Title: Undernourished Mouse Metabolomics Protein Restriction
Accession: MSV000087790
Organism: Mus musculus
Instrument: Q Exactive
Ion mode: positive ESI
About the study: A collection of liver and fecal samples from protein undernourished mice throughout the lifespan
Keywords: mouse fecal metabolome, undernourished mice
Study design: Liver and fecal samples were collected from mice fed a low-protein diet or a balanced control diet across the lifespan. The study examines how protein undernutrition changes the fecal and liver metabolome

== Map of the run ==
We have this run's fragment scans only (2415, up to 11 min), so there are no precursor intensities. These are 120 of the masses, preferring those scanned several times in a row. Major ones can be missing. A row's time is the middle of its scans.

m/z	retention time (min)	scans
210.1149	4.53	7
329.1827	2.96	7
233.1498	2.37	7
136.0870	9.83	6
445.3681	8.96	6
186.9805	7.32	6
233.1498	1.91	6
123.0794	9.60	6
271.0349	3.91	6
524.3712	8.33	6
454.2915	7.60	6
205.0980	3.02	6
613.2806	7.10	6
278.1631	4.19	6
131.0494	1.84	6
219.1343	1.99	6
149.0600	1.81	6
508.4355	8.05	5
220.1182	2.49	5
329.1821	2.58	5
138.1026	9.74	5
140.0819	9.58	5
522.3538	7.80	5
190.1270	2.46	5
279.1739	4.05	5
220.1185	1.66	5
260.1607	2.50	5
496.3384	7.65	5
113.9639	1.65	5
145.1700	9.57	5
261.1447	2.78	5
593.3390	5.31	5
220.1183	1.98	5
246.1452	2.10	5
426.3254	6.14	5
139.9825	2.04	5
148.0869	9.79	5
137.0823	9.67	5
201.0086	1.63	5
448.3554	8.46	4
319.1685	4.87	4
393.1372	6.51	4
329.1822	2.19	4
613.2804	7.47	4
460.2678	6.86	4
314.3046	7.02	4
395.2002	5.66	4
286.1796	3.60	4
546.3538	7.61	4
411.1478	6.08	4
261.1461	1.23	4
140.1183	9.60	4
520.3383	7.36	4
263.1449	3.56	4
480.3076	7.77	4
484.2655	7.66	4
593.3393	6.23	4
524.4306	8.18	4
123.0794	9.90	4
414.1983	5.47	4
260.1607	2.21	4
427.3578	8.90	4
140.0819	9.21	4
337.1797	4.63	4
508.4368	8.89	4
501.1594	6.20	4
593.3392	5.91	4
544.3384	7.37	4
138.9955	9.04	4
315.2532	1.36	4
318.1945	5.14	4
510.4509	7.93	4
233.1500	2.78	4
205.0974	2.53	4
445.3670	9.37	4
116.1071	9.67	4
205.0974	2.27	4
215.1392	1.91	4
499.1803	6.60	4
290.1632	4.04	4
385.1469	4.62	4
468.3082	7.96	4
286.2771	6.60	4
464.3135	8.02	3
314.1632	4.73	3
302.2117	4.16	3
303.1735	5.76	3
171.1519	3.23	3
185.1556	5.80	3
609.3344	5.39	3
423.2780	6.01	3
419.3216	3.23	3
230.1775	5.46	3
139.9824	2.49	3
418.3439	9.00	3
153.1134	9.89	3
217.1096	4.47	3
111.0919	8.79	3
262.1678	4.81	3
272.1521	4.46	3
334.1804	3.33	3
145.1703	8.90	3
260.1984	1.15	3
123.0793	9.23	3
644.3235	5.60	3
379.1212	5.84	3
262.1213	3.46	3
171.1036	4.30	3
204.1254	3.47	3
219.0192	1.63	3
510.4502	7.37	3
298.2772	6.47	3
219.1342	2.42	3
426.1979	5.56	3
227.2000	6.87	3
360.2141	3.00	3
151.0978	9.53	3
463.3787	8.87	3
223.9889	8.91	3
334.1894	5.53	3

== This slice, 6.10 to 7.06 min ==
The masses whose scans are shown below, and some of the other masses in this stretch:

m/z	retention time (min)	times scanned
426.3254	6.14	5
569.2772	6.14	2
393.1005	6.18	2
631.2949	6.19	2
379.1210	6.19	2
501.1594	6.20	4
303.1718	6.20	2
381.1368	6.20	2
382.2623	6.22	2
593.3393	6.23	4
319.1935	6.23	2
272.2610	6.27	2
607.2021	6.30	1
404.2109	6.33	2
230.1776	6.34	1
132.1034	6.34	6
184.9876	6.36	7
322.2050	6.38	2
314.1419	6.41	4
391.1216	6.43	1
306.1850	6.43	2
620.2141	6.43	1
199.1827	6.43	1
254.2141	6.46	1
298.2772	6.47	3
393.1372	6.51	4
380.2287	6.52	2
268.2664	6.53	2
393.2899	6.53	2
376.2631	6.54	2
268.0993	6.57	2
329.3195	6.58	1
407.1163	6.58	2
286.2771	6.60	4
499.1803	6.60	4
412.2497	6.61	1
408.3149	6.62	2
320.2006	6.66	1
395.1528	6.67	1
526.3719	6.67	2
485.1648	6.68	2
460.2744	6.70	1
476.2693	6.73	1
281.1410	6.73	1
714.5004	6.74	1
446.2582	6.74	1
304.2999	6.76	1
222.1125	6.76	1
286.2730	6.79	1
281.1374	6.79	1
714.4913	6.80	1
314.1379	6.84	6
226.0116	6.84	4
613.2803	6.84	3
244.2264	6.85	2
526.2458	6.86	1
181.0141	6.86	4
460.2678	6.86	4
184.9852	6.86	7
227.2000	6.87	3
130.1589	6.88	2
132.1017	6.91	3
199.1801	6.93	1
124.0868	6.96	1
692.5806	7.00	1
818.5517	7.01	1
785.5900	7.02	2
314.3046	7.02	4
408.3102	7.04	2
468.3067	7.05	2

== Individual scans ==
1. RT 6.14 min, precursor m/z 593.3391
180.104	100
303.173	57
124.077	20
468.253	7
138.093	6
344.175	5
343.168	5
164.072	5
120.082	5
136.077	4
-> [M+H]+ of C33H44N4O6, probably Urobilinogen, CCC1=C(C)C(Cc2[nH]c(Cc3[nH]c(CC4NC(=O)C(C)=C4CC)c(C)c3CCC(=O)O)c(CCC(=O)O)c2C)NC1=O.
Structure candidates for C33H44N4O6 [M+H]+, most likely first:
- Urobilinogen, CCC1=C(C)C(Cc2[nH]c(Cc3[nH]c(CC4NC(=O)C(C)=C4CC)c(C)c3CCC(=O)O)c(CCC(=O)O)c2C)NC1=O, p=0.71
- CCC1=C(C)C(Cc2[nH]c(Cc3[nH]c(CC4NC(=O)C(CC)=C4C)c(C)c3CCC(=O)O)c(CCC(=O)O)c2C)NC1=O, p=0.06
- other, p=0.23
Assigned peaks:
- 120.082: C8H10N+
- 124.077: C7H10NO+
- 136.077: C8H10NO+
- 138.093: C8H12NO+
- 164.072: C9H10NO2+
- 180.104: C10H14NO2+
- 344.175: C22H22N3O+

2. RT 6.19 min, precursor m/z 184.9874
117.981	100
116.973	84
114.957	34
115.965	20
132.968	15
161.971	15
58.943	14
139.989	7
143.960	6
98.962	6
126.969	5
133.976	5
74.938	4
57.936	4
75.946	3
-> Likely inorganic or metal-containing ion.

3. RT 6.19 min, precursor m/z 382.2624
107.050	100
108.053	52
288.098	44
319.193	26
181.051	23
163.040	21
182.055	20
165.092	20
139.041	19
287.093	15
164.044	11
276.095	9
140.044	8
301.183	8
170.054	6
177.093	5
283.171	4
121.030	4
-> Tentative composition C21H36NO5+. This scan alone may not settle the call.
Assigned peaks:
- 107.050: C7H7O+
- 121.030: C7H5O2+
- 139.041: C7H7O3+
- 163.040: C9H7O3+
- 165.092: C10H13O2+
- 177.093: C11H13O2+
- 181.051: C9H9O4+
- 283.171: C19H23O2+
- 301.183: C19H25O3+
- 319.193: C19H27O4+

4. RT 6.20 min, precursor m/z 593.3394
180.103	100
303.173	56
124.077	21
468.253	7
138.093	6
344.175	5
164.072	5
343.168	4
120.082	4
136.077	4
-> [M+H]+ of C33H44N4O6, probably Urobilinogen, CCC1=C(C)C(Cc2[nH]c(Cc3[nH]c(CC4NC(=O)C(C)=C4CC)c(C)c3CCC(=O)O)c(CCC(=O)O)c2C)NC1=O.
Structure candidates for C33H44N4O6 [M+H]+, most likely first:
- Urobilinogen, CCC1=C(C)C(Cc2[nH]c(Cc3[nH]c(CC4NC(=O)C(C)=C4CC)c(C)c3CCC(=O)O)c(CCC(=O)O)c2C)NC1=O, p=0.71
- CCC1=C(C)C(Cc2[nH]c(Cc3[nH]c(CC4NC(=O)C(CC)=C4C)c(C)c3CCC(=O)O)c(CCC(=O)O)c2C)NC1=O, p=0.06
- other, p=0.23
Assigned peaks:
- 120.082: C8H10N+
- 124.077: C7H10NO+
- 136.077: C8H10NO+
- 138.093: C8H12NO+
- 164.072: C9H10NO2+
- 180.103: C10H14NO2+
- 344.175: C22H22N3O+

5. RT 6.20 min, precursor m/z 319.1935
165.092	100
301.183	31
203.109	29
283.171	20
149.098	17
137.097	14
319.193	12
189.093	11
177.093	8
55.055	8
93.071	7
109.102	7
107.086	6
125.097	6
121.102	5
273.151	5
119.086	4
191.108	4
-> Tentative composition C19H27O4+. This scan alone may not settle the call.
Assigned peaks:
- 55.055: C4H7+
- 93.071: C7H9+
- 107.086: C8H11+
- 109.102: C8H13+
- 119.086: C9H11+
- 121.102: C9H13+
- 125.097: C8H13O+
- 137.097: C9H13O+
- 149.098: C10H13O+
- 165.092: C10H13O2+
- 177.093: C11H13O2+
- 189.093: C12H13O2+
- 191.108: C12H15O2+
- 203.109: C13H15O2+
- 273.151: C17H21O3+
- 283.171: C19H23O2+
- 301.183: C19H25O3+
- 319.193: precursor

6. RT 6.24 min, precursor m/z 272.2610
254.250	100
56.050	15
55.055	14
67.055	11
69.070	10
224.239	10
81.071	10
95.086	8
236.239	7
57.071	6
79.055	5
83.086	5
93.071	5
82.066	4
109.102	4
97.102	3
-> Tentative composition C16H34NO2+. This scan alone may not settle the call.
Structure candidates for C16H33NO2 [M+H]+, most likely first:
- 3-dehydrohexadecasphinganine, CCCCCCCCCCCCCC(=O)C(N)CO, p=0.09
- CCCCCCCCCCC1CCC(O)C(CO)N1 (in silico), p=0.05
- 2-dodecyl-4-(hydroxymethyl)azetidin-3-ol, CCCCCCCCCCCCC1NC(CO)C1O, p=0.03
- other, p=0.83
Assigned peaks:
- 55.055: C4H7+
- 56.050: C3H6N+
- 57.071: C4H9+
- 67.055: C5H7+
- 69.070: C5H9+
- 79.055: C6H7+
- 81.071: C6H9+
- 82.066: C5H8N+
- 83.086: C6H11+
- 93.071: C7H9+
- 95.086: C7H11+
- 224.239: C15H30N+
- 236.239: C16H30N+
- 254.250: C16H32NO+

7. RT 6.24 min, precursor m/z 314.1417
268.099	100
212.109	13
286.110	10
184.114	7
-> Tentative composition C18H20NO4+. This scan alone may not settle the call.
Structure candidates for C18H19NO4 [M+H]+, most likely first:
- Coumarin 314, CCOC(=O)c1cc2cc3c4c(c2oc1=O)CCCN4CCC3, p=0.38
- other, p=0.62
Assigned peaks:
- 184.114: C13H14N+
- 212.109: C14H14NO+
- 268.099: C16H14NO3+
- 286.110: C16H16NO4+

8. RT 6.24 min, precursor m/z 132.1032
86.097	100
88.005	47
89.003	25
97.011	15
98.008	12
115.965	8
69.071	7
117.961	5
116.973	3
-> Tentative composition C6H14NO2+. This scan alone may not settle the call.
Assigned peaks:
- 69.071: C5H9+
- 86.097: C5H12N+

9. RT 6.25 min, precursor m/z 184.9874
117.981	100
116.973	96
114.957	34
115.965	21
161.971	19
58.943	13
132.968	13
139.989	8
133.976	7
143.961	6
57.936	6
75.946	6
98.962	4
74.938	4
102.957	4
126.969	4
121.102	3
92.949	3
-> Likely inorganic or metal-containing ion.

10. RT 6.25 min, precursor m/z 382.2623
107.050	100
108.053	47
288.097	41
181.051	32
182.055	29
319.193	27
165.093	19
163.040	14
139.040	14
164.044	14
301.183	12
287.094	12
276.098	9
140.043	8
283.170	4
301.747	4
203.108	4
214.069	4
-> Tentative composition C21H36NO5+. This scan alone may not settle the call.
Assigned peaks:
- 107.050: C7H7O+
- 139.040: C7H7O3+
- 163.040: C9H7O3+
- 165.093: C10H13O2+
- 181.051: C9H9O4+
- 203.108: C13H15O2+
- 283.170: C19H23O2+
- 301.183: C19H25O3+
- 319.193: C19H27O4+

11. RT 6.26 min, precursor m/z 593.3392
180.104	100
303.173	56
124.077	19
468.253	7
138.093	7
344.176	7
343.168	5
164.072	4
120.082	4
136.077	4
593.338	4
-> [M+H]+ of C33H44N4O6, probably Urobilinogen, CCC1=C(C)C(Cc2[nH]c(Cc3[nH]c(CC4NC(=O)C(C)=C4CC)c(C)c3CCC(=O)O)c(CCC(=O)O)c2C)NC1=O.
Structure candidates for C33H44N4O6 [M+H]+, most likely first:
- Urobilinogen, CCC1=C(C)C(Cc2[nH]c(Cc3[nH]c(CC4NC(=O)C(C)=C4CC)c(C)c3CCC(=O)O)c(CCC(=O)O)c2C)NC1=O, p=0.71
- CCC1=C(C)C(Cc2[nH]c(Cc3[nH]c(CC4NC(=O)C(CC)=C4C)c(C)c3CCC(=O)O)c(CCC(=O)O)c2C)NC1=O, p=0.06
- other, p=0.23
Assigned peaks:
- 120.082: C8H10N+
- 124.077: C7H10NO+
- 138.093: C8H12NO+
- 164.072: C9H10NO2+
- 180.104: C10H14NO2+
- 344.176: C22H22N3O+
- 593.338: precursor

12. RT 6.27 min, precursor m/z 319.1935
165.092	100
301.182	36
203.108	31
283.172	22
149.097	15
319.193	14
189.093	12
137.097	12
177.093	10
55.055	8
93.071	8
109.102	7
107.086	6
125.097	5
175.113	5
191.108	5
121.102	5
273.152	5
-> Likely formula C19H26O4 ([M+H]+, ion C19H27O4+). This scan alone may not settle the call.
Assigned peaks:
- 55.055: C4H7+
- 93.071: C7H9+
- 107.086: C8H11+
- 109.102: C8H13+
- 121.102: C9H13+
- 125.097: C8H13O+
- 137.097: C9H13O+
- 149.097: C10H13O+
- 165.092: C10H13O2+
- 175.113: C12H15O+
- 177.093: C11H13O2+
- 189.093: C12H13O2+
- 191.108: C12H15O2+
- 203.108: C13H15O2+
- 283.172: C19H23O2+
- 301.182: C19H25O3+
- 319.193: precursor

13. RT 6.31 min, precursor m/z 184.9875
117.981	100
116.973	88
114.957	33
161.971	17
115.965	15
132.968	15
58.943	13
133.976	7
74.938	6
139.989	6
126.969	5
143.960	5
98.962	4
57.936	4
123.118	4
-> Likely inorganic or metal-containing ion.

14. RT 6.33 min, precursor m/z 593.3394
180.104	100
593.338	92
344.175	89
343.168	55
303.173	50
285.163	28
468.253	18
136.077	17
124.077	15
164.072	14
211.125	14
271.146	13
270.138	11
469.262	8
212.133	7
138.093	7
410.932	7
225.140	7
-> Tentative composition C33H45N4O6+. This scan alone may not settle the call.
Assigned peaks:
- 124.077: C7H10NO+
- 136.077: C8H10NO+
- 138.093: C8H12NO+
- 164.072: C9H10NO2+
- 180.104: C10H14NO2+
- 211.125: C14H15N2+
- 225.140: C15H17N2+
- 344.175: C22H22N3O+
- 469.262: C28H37O6+
- 593.338: precursor

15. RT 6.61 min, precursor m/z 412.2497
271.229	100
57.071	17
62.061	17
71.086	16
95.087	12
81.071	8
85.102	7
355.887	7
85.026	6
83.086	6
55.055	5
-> Likely the lipid LPE 13:0 (C18H38NO7P, [M+H]+).
Assigned peaks:
- 55.055: C4H7+
- 57.071: C4H9+
- 62.061: C2H8NO+
- 71.086: C5H11+
- 81.071: C6H9+
- 83.086: C6H11+
- 85.102: C6H13+
- 95.087: C7H11+
- 271.229: C16H31O3+

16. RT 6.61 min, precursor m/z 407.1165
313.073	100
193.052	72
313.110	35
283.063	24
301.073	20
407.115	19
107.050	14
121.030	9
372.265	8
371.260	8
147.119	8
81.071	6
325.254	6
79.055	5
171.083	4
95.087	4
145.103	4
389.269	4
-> Likely formula C23H18O7 ([M+H]+, ion C23H19O7+).
Structure candidates for C23H18O7 [M+H]+, most likely first:
- COc1cc(O)c2c(=O)c(O)c(-c3ccc(O)cc3)oc2c1Cc1ccccc1O (in silico), p=0.13
- COc1cc(O)c2c(=O)c(O)c(-c3ccc(O)cc3)oc2c1Cc1ccc(O)cc1 (in silico), p=0.03
- other, p=0.84
Assigned peaks:
- 79.055: C6H7+
- 81.071: C6H9+
- 95.087: C7H11+
- 107.050: C7H7O+
- 121.030: C7H5O2+
- 145.103: C11H13+
- 193.052: C10H9O4+
- 283.063: C16H11O5+
- 301.073: C16H13O6+
- 313.073: C17H13O6+
- 407.115: precursor

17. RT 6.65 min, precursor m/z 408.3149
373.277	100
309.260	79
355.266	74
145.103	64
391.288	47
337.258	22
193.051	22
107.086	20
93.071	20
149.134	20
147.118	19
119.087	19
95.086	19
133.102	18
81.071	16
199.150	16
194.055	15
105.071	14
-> Tentative composition C24H42NO4+. This scan alone may not settle the call.
Assigned peaks:
- 81.071: C6H9+
- 93.071: C7H9+
- 95.086: C7H11+
- 105.071: C8H9+
- 107.086: C8H11+
- 119.087: C9H11+
- 133.102: C10H13+
- 145.103: C11H13+
- 147.118: C11H15+
- 149.134: C11H17+
- 193.051: C10H9O4+
- 199.150: C15H19+
- 309.260: C23H33+
- 355.266: C24H35O2+
- 373.277: C24H37O3+
- 391.288: C24H39O4+

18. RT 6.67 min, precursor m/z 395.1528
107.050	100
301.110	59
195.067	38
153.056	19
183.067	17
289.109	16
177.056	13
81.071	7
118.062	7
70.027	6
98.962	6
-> Tentative composition C23H23O6+. This scan alone may not settle the call.
Assigned peaks:
- 81.071: C6H9+
- 107.050: C7H7O+
- 153.056: C8H9O3+
- 177.056: C10H9O3+
- 183.067: C9H11O4+
- 195.067: C10H11O4+
- 289.109: C16H17O5+
- 301.110: C17H17O5+

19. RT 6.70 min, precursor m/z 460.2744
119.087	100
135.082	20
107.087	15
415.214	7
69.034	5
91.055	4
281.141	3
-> Tentative composition C26H38NO6+. This scan alone may not settle the call.
Assigned peaks:
- 69.034: C4H5O+
- 107.087: C8H11+
- 119.087: C9H11+
- 135.082: C9H11O+
- 415.214: C24H31O6+

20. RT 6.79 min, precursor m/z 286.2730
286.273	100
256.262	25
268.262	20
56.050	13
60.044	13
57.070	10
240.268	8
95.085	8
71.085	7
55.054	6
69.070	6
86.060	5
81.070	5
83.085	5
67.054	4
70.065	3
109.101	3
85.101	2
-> Tentative composition C17H36NO2+. This scan alone may not settle the call.
Assigned peaks:
- 55.054: C4H7+
- 56.050: C3H6N+
- 57.070: C4H9+
- 60.044: C2H6NO+
- 67.054: C5H7+
- 69.070: C5H9+
- 70.065: C4H8N+
- 71.085: C5H11+
- 81.070: C6H9+
- 83.085: C6H11+
- 85.101: C6H13+
- 86.060: C4H8NO+
- 95.085: C7H11+
- 109.101: C8H13+
- 240.268: C16H34N+
- 256.262: C16H34NO+
- 268.262: C17H34NO+
- 286.273: precursor

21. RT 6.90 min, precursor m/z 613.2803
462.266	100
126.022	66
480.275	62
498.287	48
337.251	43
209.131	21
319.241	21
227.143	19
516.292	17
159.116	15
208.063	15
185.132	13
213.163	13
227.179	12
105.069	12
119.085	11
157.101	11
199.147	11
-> Tentatively 3-Sulfocholyltaurine, CC(CCC(=O)NCCS(=O)(=O)O)C1CCC2C3C(O)CC4CC(OS(=O)(=O)O)CCC4(C)C3CC(O)C12C or a related isomer (C26H45NO10S2, [M+NH4]+).
Structure candidates for C26H45NO10S2 [M+NH4]+, most likely first:
- 3-Sulfocholyltaurine, CC(CCC(=O)NCCS(=O)(=O)O)C1CCC2C3C(O)CC4CC(OS(=O)(=O)O)CCC4(C)C3CC(O)C12C, p=0.26
- CC(CCC(=O)NCCS(=O)(=O)O)C1CCC2C3C(OS(=O)(=O)O)CC4CC(O)CCC4(C)C3CC(O)C12C, p=0.16
- other, p=0.58
Assigned peaks:
- 105.069: C8H9+
- 119.085: C9H11+
- 126.022: C2H8NO3S+
- 157.101: C12H13+
- 159.116: C12H15+
- 185.132: C14H17+
- 199.147: C15H19+
- 208.063: C7H14NO4S+
- 213.163: C16H21+
- 227.143: C16H19O+
- 227.179: C17H23+

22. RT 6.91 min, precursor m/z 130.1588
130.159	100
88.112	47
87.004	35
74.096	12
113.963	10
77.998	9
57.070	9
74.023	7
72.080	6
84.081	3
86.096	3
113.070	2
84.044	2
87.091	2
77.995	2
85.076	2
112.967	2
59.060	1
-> Tentative composition C8H20N+. This scan alone may not settle the call.
Assigned peaks:
- 57.070: C4H9+
- 72.080: C4H10N+
- 74.096: C4H12N+
- 86.096: C5H12N+
- 88.112: C5H14N+
- 130.159: precursor

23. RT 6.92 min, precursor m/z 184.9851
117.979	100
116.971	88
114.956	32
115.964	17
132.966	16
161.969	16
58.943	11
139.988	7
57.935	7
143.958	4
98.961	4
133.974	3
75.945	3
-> Likely inorganic or metal-containing ion.

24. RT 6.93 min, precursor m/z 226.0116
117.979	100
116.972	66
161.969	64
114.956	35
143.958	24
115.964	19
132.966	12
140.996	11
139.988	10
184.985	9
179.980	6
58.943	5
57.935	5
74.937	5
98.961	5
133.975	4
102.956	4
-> Likely inorganic or metal-containing ion.

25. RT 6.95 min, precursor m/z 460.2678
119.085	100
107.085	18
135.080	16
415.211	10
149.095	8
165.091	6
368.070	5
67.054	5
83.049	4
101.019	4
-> Tentative composition C26H38NO6+. This scan alone may not settle the call.
Assigned peaks:
- 67.054: C5H7+
- 83.049: C5H7O+
- 107.085: C8H11+
- 119.085: C9H11+
- 135.080: C9H11O+
- 149.095: C10H13O+
- 165.091: C10H13O2+
- 415.211: C24H31O6+

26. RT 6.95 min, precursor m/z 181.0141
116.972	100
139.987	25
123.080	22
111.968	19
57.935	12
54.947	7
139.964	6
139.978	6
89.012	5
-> Likely inorganic or metal-containing ion.

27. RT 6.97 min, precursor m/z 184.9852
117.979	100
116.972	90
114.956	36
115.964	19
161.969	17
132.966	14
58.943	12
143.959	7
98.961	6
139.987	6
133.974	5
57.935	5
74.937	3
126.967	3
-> Likely inorganic or metal-containing ion.

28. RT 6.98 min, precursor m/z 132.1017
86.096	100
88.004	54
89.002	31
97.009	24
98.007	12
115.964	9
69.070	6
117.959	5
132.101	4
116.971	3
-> Likely formula C6H13NO2 ([M+H]+, ion C6H14NO2+). Some main peaks are unassigned, so the spectrum may be mixed.

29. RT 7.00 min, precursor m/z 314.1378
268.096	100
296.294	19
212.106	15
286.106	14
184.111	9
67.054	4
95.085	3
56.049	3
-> [M+H]+ of C18H19NO4; best candidate, uncertain: Coumarin 314, CCOC(=O)c1cc2cc3c4c(c2oc1=O)CCCN4CCC3.
Structure candidates for C18H19NO4 [M+H]+, most likely first:
- Coumarin 314, CCOC(=O)c1cc2cc3c4c(c2oc1=O)CCCN4CCC3, p=0.51
- other, p=0.49
Assigned peaks:
- 184.111: C13H14N+
- 212.106: C14H14NO+
- 268.096: C16H14NO3+
- 286.106: C16H16NO4+

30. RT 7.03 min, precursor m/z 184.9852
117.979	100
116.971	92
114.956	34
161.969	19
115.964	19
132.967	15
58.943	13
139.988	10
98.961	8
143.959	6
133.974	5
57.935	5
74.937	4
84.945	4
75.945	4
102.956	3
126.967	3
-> Likely inorganic or metal-containing ion.

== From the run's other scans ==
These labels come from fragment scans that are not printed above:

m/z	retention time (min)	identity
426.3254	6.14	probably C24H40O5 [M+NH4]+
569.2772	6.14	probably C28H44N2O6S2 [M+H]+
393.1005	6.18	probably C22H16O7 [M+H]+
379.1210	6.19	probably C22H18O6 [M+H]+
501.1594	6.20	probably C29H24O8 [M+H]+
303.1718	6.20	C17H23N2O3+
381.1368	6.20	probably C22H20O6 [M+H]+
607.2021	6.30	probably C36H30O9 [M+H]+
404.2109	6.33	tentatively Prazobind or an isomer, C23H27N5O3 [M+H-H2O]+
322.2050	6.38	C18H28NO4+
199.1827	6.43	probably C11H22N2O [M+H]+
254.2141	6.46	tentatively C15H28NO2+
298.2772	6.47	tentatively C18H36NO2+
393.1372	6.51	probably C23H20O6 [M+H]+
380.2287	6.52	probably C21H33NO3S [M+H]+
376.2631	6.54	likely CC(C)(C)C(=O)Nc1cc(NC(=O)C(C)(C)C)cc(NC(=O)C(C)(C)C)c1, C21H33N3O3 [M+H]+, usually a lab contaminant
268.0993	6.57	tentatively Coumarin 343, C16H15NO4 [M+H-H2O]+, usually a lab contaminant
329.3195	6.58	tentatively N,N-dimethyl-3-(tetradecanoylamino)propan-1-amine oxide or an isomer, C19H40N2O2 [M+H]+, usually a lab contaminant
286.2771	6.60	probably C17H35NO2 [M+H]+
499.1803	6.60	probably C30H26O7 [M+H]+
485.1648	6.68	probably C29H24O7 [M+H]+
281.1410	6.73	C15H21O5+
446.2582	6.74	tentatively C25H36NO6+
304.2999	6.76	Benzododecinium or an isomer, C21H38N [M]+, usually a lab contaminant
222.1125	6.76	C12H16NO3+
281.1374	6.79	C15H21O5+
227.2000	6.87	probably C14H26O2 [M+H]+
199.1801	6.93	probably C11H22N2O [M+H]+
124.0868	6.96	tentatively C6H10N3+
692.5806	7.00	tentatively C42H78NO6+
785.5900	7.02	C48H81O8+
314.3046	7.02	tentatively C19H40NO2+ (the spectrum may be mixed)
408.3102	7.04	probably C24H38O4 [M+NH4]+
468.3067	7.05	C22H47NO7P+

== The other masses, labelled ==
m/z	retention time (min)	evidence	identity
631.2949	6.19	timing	probably [M+K]+ of the molecule that gives 593.3393 (likely Urobilinogen)
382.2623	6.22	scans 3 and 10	tentatively C21H36NO5+
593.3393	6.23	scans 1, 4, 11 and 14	likely Urobilinogen, C33H44N4O6 [M+H]+
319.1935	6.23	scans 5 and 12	probably C19H26O4 [M+H]+
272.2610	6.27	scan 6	tentatively C16H34NO2+
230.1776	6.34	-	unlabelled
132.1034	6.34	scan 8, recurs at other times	tentatively C6H14NO2+ (perhaps background, or a peak's tail)
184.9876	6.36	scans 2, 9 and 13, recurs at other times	probably an inorganic or metal-containing ion (perhaps background, or a peak's tail)
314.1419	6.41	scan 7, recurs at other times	tentatively C18H20NO4+ (perhaps background, or a peak's tail)
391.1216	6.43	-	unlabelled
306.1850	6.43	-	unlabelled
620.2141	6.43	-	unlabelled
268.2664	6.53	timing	probably [M+H-H2O]+ of the molecule that gives 286.2771 (C17H35NO2)
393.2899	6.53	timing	probably [M+NH4]+ of the molecule that gives 376.2631 (C21H33N3O3), usually a lab contaminant
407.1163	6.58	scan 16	probably C23H18O7 [M+H]+
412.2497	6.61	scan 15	likely LPE 13:0, C18H38NO7P [M+H]+
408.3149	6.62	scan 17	tentatively C24H42NO4+
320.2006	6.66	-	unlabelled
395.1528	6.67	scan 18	tentatively C23H23O6+
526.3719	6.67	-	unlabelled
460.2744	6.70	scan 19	tentatively C26H38NO6+
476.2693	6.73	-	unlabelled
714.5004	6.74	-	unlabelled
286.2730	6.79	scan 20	tentatively C17H36NO2+
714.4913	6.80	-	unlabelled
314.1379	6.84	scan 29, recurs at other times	tentatively Coumarin 314, C18H19NO4 [M+H]+, usually a lab contaminant (perhaps background, or a peak's tail)
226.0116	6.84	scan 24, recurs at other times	probably an inorganic or metal-containing ion (perhaps background, or a peak's tail)
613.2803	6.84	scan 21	tentatively 3-Sulfocholyltaurine or an isomer, C26H45NO10S2 [M+NH4]+
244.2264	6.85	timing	probably [M+NH4]+ of the molecule that gives 227.2000 (C14H26O2)
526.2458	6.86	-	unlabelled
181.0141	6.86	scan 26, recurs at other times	probably an inorganic or metal-containing ion (perhaps background, or a peak's tail)
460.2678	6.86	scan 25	tentatively C26H38NO6+
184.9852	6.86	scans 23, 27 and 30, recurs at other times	probably an inorganic or metal-containing ion (perhaps background, or a peak's tail)
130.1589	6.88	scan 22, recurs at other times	tentatively C8H20N+ (perhaps background, or a peak's tail)
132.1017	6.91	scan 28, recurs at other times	probably C6H13NO2 [M+H]+ (the spectrum may be mixed) (perhaps background, or a peak's tail)
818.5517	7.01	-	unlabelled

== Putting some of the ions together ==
- At 6.23 min, 2 masses probably come from one molecule, likely Urobilinogen (C33H44N4O6): 593.3393 [M+H]+ and 631.2949 [M+K]+.
- At 6.54 min, 2 masses probably come from one molecule, likely CC(C)(C)C(=O)Nc1cc(NC(=O)C(C)(C)C)cc(NC(=O)C(C)(C)C)c1 (C21H33N3O3), usually a lab contaminant: 376.2631 [M+H]+ and 393.2899 [M+NH4]+.
- At 6.60 min, 2 masses probably come from one molecule, C17H35NO2: 286.2771 [M+H]+ and 268.2664 [M+H-H2O]+.
- At 6.87 min, 2 masses probably come from one molecule, C14H26O2: 227.2000 [M+H]+ and 244.2264 [M+NH4]+.